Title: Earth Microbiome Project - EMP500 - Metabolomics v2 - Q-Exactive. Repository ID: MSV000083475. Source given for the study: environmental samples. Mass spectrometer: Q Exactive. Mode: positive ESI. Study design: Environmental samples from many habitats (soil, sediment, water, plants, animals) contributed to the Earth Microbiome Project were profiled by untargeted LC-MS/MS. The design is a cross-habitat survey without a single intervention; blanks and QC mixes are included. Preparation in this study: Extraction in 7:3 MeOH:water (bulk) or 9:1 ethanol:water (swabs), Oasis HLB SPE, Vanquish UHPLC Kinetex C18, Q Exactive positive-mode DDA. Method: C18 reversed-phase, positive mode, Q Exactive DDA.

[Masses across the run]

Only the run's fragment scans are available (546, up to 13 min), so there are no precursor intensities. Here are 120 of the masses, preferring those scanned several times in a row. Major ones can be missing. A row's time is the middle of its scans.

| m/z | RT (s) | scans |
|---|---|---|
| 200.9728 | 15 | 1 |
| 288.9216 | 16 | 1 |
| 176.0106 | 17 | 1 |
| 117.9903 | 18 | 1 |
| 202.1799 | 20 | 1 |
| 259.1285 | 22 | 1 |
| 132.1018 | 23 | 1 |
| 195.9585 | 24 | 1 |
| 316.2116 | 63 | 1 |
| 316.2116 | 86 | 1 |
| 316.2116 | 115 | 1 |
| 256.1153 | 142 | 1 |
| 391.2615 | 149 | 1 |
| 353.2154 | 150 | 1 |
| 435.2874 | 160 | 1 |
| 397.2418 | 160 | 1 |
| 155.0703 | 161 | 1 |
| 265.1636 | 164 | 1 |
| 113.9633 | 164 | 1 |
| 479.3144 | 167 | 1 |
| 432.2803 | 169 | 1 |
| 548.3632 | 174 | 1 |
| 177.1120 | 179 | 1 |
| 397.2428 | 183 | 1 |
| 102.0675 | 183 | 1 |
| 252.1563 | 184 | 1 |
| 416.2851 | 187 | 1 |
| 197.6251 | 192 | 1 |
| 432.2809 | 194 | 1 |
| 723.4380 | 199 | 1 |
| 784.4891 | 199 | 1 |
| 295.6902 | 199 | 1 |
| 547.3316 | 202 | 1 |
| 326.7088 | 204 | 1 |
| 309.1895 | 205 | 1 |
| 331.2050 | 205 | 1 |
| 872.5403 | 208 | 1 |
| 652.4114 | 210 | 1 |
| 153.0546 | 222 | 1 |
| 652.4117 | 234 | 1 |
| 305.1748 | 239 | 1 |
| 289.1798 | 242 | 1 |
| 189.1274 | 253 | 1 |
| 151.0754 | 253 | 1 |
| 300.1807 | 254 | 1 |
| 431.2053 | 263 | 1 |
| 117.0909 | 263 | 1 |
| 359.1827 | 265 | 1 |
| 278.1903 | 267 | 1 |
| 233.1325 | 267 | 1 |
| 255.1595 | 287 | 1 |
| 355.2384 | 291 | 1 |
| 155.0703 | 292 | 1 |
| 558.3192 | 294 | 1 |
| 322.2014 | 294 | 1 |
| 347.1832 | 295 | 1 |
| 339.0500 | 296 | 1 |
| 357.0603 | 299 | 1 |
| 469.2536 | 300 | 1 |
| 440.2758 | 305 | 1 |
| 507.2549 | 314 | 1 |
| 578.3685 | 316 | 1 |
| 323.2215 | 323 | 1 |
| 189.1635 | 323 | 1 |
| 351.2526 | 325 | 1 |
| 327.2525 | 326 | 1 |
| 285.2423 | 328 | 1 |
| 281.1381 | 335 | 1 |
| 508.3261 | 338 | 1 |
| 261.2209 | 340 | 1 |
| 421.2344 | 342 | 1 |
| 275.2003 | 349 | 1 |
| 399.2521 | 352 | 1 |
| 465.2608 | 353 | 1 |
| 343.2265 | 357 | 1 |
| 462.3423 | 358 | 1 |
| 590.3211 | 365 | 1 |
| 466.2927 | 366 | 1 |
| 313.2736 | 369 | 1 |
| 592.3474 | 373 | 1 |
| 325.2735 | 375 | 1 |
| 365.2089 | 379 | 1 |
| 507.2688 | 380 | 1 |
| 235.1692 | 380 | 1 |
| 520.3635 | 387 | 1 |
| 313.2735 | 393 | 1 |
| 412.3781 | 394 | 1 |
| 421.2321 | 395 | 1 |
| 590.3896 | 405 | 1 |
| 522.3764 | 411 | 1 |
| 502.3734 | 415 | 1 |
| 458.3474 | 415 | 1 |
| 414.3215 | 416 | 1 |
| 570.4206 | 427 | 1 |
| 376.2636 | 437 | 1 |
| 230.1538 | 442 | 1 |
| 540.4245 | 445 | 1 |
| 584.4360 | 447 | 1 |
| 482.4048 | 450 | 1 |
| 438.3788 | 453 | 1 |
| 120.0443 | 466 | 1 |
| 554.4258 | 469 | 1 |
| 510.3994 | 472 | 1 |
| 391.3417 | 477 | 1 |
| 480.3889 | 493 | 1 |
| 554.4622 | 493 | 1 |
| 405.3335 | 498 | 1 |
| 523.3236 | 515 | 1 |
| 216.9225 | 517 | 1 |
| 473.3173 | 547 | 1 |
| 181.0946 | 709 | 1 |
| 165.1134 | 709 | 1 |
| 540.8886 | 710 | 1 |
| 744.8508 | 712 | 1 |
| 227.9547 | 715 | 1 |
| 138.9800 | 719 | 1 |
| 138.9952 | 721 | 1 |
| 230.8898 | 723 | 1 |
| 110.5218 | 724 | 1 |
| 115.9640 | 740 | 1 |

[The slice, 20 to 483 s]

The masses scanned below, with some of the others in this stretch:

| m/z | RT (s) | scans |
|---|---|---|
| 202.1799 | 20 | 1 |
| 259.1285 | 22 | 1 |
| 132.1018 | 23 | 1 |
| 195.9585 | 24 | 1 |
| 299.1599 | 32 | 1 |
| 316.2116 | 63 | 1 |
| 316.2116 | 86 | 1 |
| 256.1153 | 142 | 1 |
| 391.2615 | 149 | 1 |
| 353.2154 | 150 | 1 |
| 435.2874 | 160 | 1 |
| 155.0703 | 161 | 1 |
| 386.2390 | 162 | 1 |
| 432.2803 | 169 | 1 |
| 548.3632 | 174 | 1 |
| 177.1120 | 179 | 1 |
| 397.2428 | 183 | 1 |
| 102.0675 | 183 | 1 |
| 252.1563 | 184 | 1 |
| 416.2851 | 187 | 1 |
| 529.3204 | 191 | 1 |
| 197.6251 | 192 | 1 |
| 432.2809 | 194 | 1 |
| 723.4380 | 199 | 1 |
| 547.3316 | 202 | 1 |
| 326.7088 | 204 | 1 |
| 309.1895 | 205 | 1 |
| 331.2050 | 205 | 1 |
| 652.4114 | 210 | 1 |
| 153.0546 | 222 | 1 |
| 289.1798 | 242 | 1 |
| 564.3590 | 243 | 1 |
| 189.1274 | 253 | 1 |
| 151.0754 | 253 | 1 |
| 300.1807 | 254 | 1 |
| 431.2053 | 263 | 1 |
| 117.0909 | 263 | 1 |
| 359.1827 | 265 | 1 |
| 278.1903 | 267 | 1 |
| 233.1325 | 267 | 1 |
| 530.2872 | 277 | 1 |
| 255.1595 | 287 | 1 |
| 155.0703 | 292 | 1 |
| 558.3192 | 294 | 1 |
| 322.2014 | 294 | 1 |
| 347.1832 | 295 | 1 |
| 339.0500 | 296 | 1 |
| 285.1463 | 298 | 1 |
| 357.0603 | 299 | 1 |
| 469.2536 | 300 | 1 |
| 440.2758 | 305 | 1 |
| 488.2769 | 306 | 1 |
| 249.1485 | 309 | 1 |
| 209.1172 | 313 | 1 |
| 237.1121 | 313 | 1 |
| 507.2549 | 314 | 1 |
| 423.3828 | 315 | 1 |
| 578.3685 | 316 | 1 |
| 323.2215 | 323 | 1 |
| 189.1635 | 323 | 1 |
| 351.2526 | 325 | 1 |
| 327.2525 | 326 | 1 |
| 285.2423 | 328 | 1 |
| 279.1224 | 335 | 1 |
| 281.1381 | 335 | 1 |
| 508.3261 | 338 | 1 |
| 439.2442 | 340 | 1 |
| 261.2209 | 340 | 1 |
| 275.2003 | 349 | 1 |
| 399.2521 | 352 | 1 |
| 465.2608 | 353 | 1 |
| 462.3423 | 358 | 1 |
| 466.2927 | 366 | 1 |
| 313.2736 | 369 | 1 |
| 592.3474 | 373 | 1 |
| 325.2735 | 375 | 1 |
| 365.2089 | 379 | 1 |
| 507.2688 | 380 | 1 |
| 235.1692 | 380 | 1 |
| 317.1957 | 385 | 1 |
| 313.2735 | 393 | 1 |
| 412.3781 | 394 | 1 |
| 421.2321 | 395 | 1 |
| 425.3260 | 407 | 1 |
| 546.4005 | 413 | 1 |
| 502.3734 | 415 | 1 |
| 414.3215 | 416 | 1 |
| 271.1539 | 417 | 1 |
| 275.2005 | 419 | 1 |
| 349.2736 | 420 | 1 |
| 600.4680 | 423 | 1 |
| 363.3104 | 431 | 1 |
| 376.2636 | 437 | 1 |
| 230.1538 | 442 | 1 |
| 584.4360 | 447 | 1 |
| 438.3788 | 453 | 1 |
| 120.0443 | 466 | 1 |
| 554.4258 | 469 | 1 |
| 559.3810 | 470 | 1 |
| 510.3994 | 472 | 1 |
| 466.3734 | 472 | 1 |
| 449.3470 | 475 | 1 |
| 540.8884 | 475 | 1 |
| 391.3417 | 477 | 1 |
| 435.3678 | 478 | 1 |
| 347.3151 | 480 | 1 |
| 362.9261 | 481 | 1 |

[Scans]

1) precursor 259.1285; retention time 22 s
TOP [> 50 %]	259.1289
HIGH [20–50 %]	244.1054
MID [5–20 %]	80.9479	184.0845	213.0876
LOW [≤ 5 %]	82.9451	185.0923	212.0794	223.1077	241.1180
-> Likely formula C11H18N2O5 ([M+H]+, ion C11H19N2O5+). (p = 0.97).
Candidates for C11H18N2O5 [M+H]+, with the chance of each: aplysiapalythine C, CN=C1CC(O)(CO)CC(NCC(=O)O)=C1OC (29%); COC1=C(NC=C(O)CO)CC(O)(CO)CC1=N (in silico) (6%); not listed (65%)

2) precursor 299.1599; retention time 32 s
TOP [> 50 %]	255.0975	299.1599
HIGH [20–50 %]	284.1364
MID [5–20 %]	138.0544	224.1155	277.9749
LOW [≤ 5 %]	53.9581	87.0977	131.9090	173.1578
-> Likely formula C14H22N2O5 ([M+H]+, ion C14H23N2O5+). (p = 0.93)

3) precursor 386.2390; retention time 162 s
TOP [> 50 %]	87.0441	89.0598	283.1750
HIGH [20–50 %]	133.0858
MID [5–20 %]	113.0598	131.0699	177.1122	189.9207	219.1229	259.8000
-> Likely formula C16H32O9 ([M+NH4]+, ion C16H36NO9+). (p = 0.93).
Candidates for C16H32O9 [M+NH4]+, with the chance of each: COC(=O)CCOCCOCCOCCOCCOCCOCCO (13%); not listed (87%)

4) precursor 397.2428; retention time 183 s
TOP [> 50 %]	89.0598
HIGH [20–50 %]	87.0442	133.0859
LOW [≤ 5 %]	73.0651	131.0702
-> Best ion formula, uncertain: C18H37O9+. (p = 0.90).
Candidates, with the chance of each: Nonaethylene glycol, OCCOCCOCCOCCOCCOCCOCCOCCOCCO as [M+H-H2O]+ (29%); C=COCCOCCOCCOCCOCCOCCOCCOCCO as [M+H]+ (23%); 1,4,7,10,13,16,19,22,25-nonaoxacycloheptacosane, C1COCCOCCOCCOCCOCCOCCOCCOCCO1 as [M+H]+ (11%); CCOCCOCCOCCOCCOCCOCCOCCC(=O)OC as [M+H]+ (6%); not listed (31%)

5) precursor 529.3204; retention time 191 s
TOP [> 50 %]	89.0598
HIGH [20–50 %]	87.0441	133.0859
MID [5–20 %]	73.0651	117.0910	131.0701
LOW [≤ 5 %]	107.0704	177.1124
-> The ion is C24H49O12+. (p = 0.98).
Candidates, with the chance of each: dodecaethylene glycol, OCCOCCOCCOCCOCCOCCOCCOCCOCCOCCOCCOCCO as [M+H-H2O]+ (25%); C=COCCOCCOCCOCCOCCOCCOCCOCCOCCOCCOCCO as [M+H]+ (23%); CCOCCOCCOCCOCCOCCOCCOCCOCCOCCOCCC(=O)OC as [M+H]+ (9%); 18-Crown-6, C1COCCOCCOCCOCCOCCO1 as [2M+H]+ (4%); C1COCCOCCOCCOCCOCCOCCOCCOCCOCCOCCOCCO1 as [M+H]+ (3%); not listed (36%)

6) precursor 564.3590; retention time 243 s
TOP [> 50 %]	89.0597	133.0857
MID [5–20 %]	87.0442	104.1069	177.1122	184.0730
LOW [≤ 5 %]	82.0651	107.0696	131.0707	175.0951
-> The ion is C24H54NO13+. (p = 1.00)

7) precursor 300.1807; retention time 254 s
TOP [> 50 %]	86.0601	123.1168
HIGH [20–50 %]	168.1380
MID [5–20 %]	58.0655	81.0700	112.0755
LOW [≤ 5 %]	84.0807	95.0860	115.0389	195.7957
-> The ion is C15H26NO5+. (p = 1.00)

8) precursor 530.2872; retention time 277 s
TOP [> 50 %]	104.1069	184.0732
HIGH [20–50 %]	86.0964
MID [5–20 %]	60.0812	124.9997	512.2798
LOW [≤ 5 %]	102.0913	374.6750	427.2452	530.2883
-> Formula C26H44NO8P ([M+H]+), rings plus double bonds: 6. No structure assigned.

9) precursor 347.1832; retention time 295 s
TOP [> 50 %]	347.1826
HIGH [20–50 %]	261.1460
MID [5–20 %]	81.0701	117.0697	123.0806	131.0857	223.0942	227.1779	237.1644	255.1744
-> The ion is C18H28NaO5+. Another ion of the same compound would help confirm this. (p = 0.90)

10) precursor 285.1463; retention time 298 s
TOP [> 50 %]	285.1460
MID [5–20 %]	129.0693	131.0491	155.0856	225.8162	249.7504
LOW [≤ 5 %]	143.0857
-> The ion is C16H22NaO3+. Another ion of the same compound would help confirm this. (p = 0.97)

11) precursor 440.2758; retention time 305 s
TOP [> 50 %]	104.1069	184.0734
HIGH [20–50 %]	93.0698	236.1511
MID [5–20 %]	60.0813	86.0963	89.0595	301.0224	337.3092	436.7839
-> lysophosphatidylcholine; LPC 12:0; C20H42NO7P; [M+H]+.

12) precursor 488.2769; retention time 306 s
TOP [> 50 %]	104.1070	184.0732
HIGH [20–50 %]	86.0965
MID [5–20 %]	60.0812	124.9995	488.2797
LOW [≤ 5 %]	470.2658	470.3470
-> Level 3: LPC 16:4 | C24H42NO7P | [M+H]+.

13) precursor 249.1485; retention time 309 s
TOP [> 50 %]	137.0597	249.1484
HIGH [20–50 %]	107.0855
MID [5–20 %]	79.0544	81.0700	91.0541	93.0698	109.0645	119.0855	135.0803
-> Likely formula C15H20O3 ([M+H]+, ion C15H21O3+). (p = 0.79)

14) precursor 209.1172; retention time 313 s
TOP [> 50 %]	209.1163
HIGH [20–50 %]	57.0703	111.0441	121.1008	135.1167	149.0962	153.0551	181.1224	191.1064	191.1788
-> The ion is C12H17O3+. (p = 1.00)

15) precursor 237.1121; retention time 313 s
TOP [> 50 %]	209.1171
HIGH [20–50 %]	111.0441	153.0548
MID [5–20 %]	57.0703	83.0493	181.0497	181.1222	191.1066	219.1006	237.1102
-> The ion is C13H17O4+. (p = 0.99)

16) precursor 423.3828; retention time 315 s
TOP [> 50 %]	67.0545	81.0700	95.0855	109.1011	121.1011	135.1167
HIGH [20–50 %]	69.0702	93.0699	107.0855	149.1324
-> The ion is C27H51O3+. (p = 0.98)

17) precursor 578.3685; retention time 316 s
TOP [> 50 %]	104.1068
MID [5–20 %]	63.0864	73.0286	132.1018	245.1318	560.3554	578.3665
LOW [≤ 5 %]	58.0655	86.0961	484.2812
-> Best ion formula, uncertain: C32H52NO8+. (p = 0.52)

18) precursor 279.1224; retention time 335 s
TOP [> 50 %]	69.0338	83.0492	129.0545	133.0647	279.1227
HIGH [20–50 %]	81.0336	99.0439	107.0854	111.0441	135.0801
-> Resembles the [M+H-H2O]+ spectrum of 4,6-O-Benzylidene-D-glucopyranose (OC1OC2COC(c3ccccc3)OC2C(O)C1O, m/z 251.0914); the precursor differs by +C2H4. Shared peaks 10, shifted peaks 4. That gives C15H19O5+. Treat the relationship as a lead only.

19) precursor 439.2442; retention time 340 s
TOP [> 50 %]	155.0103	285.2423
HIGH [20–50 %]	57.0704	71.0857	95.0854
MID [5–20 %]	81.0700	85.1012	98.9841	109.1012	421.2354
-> The ion is C20H40O8P+. (p = 0.97) Class: Glycerophospholipids.

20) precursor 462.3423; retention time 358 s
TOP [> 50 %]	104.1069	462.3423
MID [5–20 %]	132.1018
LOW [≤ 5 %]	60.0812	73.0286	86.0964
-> The ion is C24H48NO7+. (p = 0.90)

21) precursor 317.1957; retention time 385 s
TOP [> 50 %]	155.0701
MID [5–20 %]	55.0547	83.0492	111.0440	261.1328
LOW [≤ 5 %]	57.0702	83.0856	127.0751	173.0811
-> Best ion formula, uncertain: C16H29O6+. (p = 0.81)

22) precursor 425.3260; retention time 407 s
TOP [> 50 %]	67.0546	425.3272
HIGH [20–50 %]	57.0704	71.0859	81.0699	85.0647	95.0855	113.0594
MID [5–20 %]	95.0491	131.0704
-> The ion is C25H45O5+. (p = 0.99)

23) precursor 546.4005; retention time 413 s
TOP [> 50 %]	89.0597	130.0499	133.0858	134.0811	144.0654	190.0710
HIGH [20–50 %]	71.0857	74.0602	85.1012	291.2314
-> The ion is C29H56NO8+. (p = 0.99)

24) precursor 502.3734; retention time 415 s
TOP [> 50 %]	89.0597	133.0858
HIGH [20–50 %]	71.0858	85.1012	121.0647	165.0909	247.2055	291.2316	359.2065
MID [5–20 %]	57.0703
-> The ion is C27H52NO7+. (p = 1.00)

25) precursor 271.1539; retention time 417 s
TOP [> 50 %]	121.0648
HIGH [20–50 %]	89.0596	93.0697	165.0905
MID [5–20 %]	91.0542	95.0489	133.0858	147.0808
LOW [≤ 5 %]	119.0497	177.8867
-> The ion is C14H23O5+. (p = 1.00)

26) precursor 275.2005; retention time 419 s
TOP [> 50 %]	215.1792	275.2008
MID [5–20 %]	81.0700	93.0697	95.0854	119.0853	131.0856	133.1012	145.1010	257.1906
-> The ion is C18H27O2+. (p = 1.00)

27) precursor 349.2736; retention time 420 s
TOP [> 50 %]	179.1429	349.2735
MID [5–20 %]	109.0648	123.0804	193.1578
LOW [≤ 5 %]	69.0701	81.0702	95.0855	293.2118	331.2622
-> The ion is C22H37O3+. (p = 1.00)

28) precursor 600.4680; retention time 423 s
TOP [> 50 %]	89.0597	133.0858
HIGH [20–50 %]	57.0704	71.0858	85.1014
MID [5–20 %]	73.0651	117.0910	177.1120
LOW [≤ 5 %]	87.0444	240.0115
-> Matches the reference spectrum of Polidocanol. Formula C30H62O10, ion [M+NH4]+, structure C(O)COCCOCCOCCOCCOCCOCCOCCOCCOCCCCCCCCCCCC. Chain isomers are possible.

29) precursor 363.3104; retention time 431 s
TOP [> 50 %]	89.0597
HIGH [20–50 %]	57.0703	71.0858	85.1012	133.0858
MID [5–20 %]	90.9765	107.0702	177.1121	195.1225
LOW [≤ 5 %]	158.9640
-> Level 2: 3,6,9,12-Tetraoxatetracosan-1-ol | C20H42O5 | [M+H]+ | CCCCCCCCCCCCOCCOCCOCCOCCO The spectrum does not place double bonds or branches.

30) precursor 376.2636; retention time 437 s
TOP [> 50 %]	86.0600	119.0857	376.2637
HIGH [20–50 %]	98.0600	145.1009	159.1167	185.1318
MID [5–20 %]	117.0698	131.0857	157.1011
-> Best ion formula, uncertain: C26H34NO+. (p = 0.58)

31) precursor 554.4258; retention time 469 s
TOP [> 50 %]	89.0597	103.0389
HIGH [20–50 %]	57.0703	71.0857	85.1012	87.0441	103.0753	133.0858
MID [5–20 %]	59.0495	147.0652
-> Likely formula C28H56O9 ([M+NH4]+, ion C28H60NO9+). (p = 0.97). Class: Carboxylic acids and derivatives.
Candidates for C28H56O9 [M+NH4]+, with the chance of each: CCCCCCCCCCCCCCOCCOCCOCCOCCOCCOCCOCC(=O)O (24%); CCCCCCCCCCOCCOCCOCCOCCOCCOCCOCC(=O)OC(C)(C)C (3%); CCCCCCCCCCCCOCCOCCOCCOCCOCCOCCOCC(=O)OCC (in silico) (3%); not listed (70%)

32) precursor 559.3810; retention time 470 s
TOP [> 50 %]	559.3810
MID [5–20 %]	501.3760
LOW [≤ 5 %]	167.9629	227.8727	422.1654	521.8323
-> Appears at about the same time as scan 31, and the two masses fit one molecule, C28H56O9, as [M+NH4]+ there and [M+Na]+ here. So this ion is probably C28H56NaO9+.

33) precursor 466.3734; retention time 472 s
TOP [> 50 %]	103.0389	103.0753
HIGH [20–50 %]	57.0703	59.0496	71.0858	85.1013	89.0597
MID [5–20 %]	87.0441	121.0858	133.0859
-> Best ion formula, uncertain: C24H52NO7+. (p = 0.52).
Candidates for C24H48O7 [M+NH4]+, with the chance of each: CCCCCCCCCCCCCCOCCOCCOCCOCCOCC(=O)O (31%); not listed (69%)

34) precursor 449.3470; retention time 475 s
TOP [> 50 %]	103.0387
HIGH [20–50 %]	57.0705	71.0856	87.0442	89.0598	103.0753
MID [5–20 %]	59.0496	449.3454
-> Likely formula C24H48O7 ([M+H]+, ion C24H49O7+). (p = 0.83)

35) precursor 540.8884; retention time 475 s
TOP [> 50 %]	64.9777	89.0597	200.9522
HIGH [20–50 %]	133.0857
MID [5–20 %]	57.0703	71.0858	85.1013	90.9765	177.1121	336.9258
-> Likely inorganic or metal-containing ion. (p = 0.80)

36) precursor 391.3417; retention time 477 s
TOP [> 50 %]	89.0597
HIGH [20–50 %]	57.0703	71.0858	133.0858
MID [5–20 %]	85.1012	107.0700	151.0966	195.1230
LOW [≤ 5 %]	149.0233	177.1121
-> Tentatively 2-[2-[2-(2-tetradecoxyethoxy)ethoxy]ethoxy]ethanol, CCCCCCCCCCCCCCOCCOCCOCCOCCO or a related isomer (C22H46O5, [M+H]+). (p = 0.65) Class: Organooxygen compounds.

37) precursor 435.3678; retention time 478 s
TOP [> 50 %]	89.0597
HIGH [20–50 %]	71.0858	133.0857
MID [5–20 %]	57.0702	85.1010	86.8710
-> Likely formula C24H50O6 ([M+H]+, ion C24H51O6+). (p = 0.99).
Candidates for C24H50O6 [M+H]+, with the chance of each: CCCCCCCCCCCCCCOCCOCCOCCOCCOCCO (49%); not listed (51%)

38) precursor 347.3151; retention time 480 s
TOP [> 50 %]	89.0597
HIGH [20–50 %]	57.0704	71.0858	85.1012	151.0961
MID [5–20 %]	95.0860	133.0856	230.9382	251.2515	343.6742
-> Likely formula C20H42O4 ([M+H]+, ion C20H43O4+). (p = 0.96). Class: Organooxygen compounds.
Candidates for C20H42O4 [M+H]+, with the chance of each: 2-[2-(2-tetradecoxyethoxy)ethoxy]ethanol, CCCCCCCCCCCCCCOCCOCCOCCO (51%); not listed (49%)

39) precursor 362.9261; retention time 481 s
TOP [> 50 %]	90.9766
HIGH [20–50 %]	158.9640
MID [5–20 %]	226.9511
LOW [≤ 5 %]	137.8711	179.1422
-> Likely salt cluster ion. (p = 0.94)

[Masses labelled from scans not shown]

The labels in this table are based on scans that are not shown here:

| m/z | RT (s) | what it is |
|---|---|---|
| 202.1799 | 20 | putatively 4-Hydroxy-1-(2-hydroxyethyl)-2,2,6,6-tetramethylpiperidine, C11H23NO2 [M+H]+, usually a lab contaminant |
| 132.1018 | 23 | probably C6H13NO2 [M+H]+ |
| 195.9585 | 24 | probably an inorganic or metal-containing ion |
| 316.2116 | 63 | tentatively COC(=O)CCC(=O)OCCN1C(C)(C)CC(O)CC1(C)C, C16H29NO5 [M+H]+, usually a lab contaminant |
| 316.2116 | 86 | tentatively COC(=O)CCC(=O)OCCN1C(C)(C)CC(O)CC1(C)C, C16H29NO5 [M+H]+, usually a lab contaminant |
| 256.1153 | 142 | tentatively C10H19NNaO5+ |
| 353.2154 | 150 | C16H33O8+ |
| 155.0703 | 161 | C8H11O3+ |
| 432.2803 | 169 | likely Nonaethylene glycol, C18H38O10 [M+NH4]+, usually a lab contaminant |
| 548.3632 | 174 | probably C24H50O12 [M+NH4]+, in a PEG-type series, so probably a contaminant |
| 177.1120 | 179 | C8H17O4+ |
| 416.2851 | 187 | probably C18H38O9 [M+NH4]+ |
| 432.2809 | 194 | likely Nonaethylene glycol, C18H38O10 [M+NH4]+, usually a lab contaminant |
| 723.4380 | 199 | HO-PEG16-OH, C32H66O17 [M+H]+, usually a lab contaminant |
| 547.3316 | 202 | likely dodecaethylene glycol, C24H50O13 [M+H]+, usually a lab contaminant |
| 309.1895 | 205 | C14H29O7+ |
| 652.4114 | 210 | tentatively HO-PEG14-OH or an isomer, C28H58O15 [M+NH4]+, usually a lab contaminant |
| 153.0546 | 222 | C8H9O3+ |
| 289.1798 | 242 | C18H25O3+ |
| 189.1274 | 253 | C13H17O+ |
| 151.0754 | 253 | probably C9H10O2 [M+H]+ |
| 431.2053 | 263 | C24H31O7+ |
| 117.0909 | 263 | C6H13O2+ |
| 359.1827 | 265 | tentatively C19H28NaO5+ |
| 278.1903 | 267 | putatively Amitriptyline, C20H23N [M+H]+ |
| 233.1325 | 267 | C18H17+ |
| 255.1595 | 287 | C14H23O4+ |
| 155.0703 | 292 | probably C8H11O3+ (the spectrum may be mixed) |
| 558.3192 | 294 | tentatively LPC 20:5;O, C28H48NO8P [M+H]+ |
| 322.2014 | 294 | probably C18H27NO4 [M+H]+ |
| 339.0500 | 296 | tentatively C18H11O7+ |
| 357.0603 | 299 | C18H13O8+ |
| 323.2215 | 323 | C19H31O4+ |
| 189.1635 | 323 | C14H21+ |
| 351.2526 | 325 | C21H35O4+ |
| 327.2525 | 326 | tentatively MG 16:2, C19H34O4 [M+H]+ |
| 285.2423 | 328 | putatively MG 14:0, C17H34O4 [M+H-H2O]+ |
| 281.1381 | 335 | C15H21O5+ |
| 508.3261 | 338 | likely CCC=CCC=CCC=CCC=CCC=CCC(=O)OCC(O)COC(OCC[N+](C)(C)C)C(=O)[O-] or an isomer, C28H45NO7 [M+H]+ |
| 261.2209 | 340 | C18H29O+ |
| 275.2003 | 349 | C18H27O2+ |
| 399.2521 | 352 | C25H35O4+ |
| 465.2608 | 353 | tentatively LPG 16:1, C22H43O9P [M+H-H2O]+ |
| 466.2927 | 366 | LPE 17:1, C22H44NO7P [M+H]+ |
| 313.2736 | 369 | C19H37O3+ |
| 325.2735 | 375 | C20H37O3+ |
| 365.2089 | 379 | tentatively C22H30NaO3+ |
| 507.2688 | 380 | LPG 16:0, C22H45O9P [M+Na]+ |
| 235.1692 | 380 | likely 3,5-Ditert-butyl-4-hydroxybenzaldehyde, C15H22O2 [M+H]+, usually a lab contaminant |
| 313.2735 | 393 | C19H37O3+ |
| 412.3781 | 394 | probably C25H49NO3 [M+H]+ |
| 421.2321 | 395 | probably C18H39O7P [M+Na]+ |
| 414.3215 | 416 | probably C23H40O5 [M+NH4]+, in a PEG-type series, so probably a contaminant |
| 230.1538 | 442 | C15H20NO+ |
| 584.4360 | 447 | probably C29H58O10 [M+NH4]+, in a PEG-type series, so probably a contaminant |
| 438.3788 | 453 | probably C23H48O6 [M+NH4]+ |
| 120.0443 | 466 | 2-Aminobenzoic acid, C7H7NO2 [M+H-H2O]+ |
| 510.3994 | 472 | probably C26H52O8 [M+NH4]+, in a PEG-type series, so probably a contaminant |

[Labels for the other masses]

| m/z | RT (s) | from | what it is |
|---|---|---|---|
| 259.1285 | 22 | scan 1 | probably C11H18N2O5 [M+H]+ |
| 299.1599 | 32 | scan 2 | probably C14H22N2O5 [M+H]+ |
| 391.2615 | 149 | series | probably an ethoxylated polymer, in a series 44.026 Da apart in neutral mass |
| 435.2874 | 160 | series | probably an ethoxylated polymer, in a series 44.026 Da apart in neutral mass |
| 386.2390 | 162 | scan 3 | probably C16H32O9 [M+NH4]+ |
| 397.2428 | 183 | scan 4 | tentatively C18H37O9+, in a PEG-type series, so probably a contaminant |
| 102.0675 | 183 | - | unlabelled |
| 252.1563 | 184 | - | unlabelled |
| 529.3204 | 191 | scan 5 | C24H49O12+, in a PEG-type series, so probably a contaminant |
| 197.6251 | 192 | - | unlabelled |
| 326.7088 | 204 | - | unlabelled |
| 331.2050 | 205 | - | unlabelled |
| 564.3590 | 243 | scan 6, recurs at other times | C24H54NO13+ (perhaps background, or a peak's tail) |
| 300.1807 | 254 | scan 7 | C15H26NO5+ |
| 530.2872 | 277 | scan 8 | probably C26H44NO8P [M+H]+ |
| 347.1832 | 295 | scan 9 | probably C18H28NaO5+ |
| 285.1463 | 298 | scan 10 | probably C16H22NaO3+ |
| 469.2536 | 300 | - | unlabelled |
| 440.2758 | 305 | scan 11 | LPC 12:0, C20H42NO7P [M+H]+ |
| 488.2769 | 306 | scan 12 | LPC 16:4, C24H42NO7P [M+H]+ |
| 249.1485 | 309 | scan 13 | probably C15H20O3 [M+H]+ |
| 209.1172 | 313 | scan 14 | C12H17O3+ |
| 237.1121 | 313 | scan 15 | C13H17O4+ |
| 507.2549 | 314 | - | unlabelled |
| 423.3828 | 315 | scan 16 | C27H51O3+ |
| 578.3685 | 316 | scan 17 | tentatively C32H52NO8+ |
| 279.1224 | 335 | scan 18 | C15H19O5+ |
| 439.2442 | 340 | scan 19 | C20H40O8P+ |
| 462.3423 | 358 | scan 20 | C24H48NO7+ |
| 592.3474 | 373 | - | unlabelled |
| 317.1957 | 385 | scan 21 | tentatively C16H29O6+ |
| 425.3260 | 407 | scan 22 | C25H45O5+ |
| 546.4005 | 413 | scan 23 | C29H56NO8+, in a PEG-type series, so probably a contaminant |
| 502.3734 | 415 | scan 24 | C27H52NO7+, in a PEG-type series, so probably a contaminant |
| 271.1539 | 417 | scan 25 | C14H23O5+ |
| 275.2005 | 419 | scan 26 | C18H27O2+ |
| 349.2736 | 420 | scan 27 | C22H37O3+ |
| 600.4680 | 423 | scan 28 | putatively Polidocanol or an isomer, C30H62O10 [M+NH4]+, usually a lab contaminant |
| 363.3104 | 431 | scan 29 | putatively 3,6,9,12-Tetraoxatetracosan-1-ol or an isomer, C20H42O5 [M+H]+, usually a lab contaminant |
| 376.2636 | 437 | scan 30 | tentatively C26H34NO+ |
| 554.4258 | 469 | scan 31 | probably C28H56O9 [M+NH4]+, in a PEG-type series, so probably a contaminant |
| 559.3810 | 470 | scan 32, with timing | probably [M+Na]+ of the molecule that gives 554.4258 (C28H56O9), in a PEG-type series, so probably a contaminant |
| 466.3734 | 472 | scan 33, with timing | probably [M+NH4]+ of the molecule that gives 449.3470 (C24H48O7) |
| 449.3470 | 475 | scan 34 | probably C24H48O7 [M+H]+ |
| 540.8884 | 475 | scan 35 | probably an inorganic or metal-containing ion |
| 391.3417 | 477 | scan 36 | tentatively 2-[2-[2-(2-tetradecoxyethoxy)ethoxy]ethoxy]ethanol or an isomer, C22H46O5 [M+H]+, usually a lab contaminant |
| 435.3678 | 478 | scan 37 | probably C24H50O6 [M+H]+ |
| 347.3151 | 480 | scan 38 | probably C20H42O4 [M+H]+ |
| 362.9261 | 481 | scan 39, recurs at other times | probably a salt cluster ion (perhaps background, or a peak's tail) |

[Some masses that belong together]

- At 469 s, 2 masses probably come from one molecule, C28H56O9, in a PEG-type series, so probably a contaminant: 554.4258 [M+NH4]+ and 559.3810 [M+Na]+.
- At 475 s, 2 masses probably come from one molecule, C24H48O7: 449.3470 [M+H]+ and 466.3734 [M+NH4]+.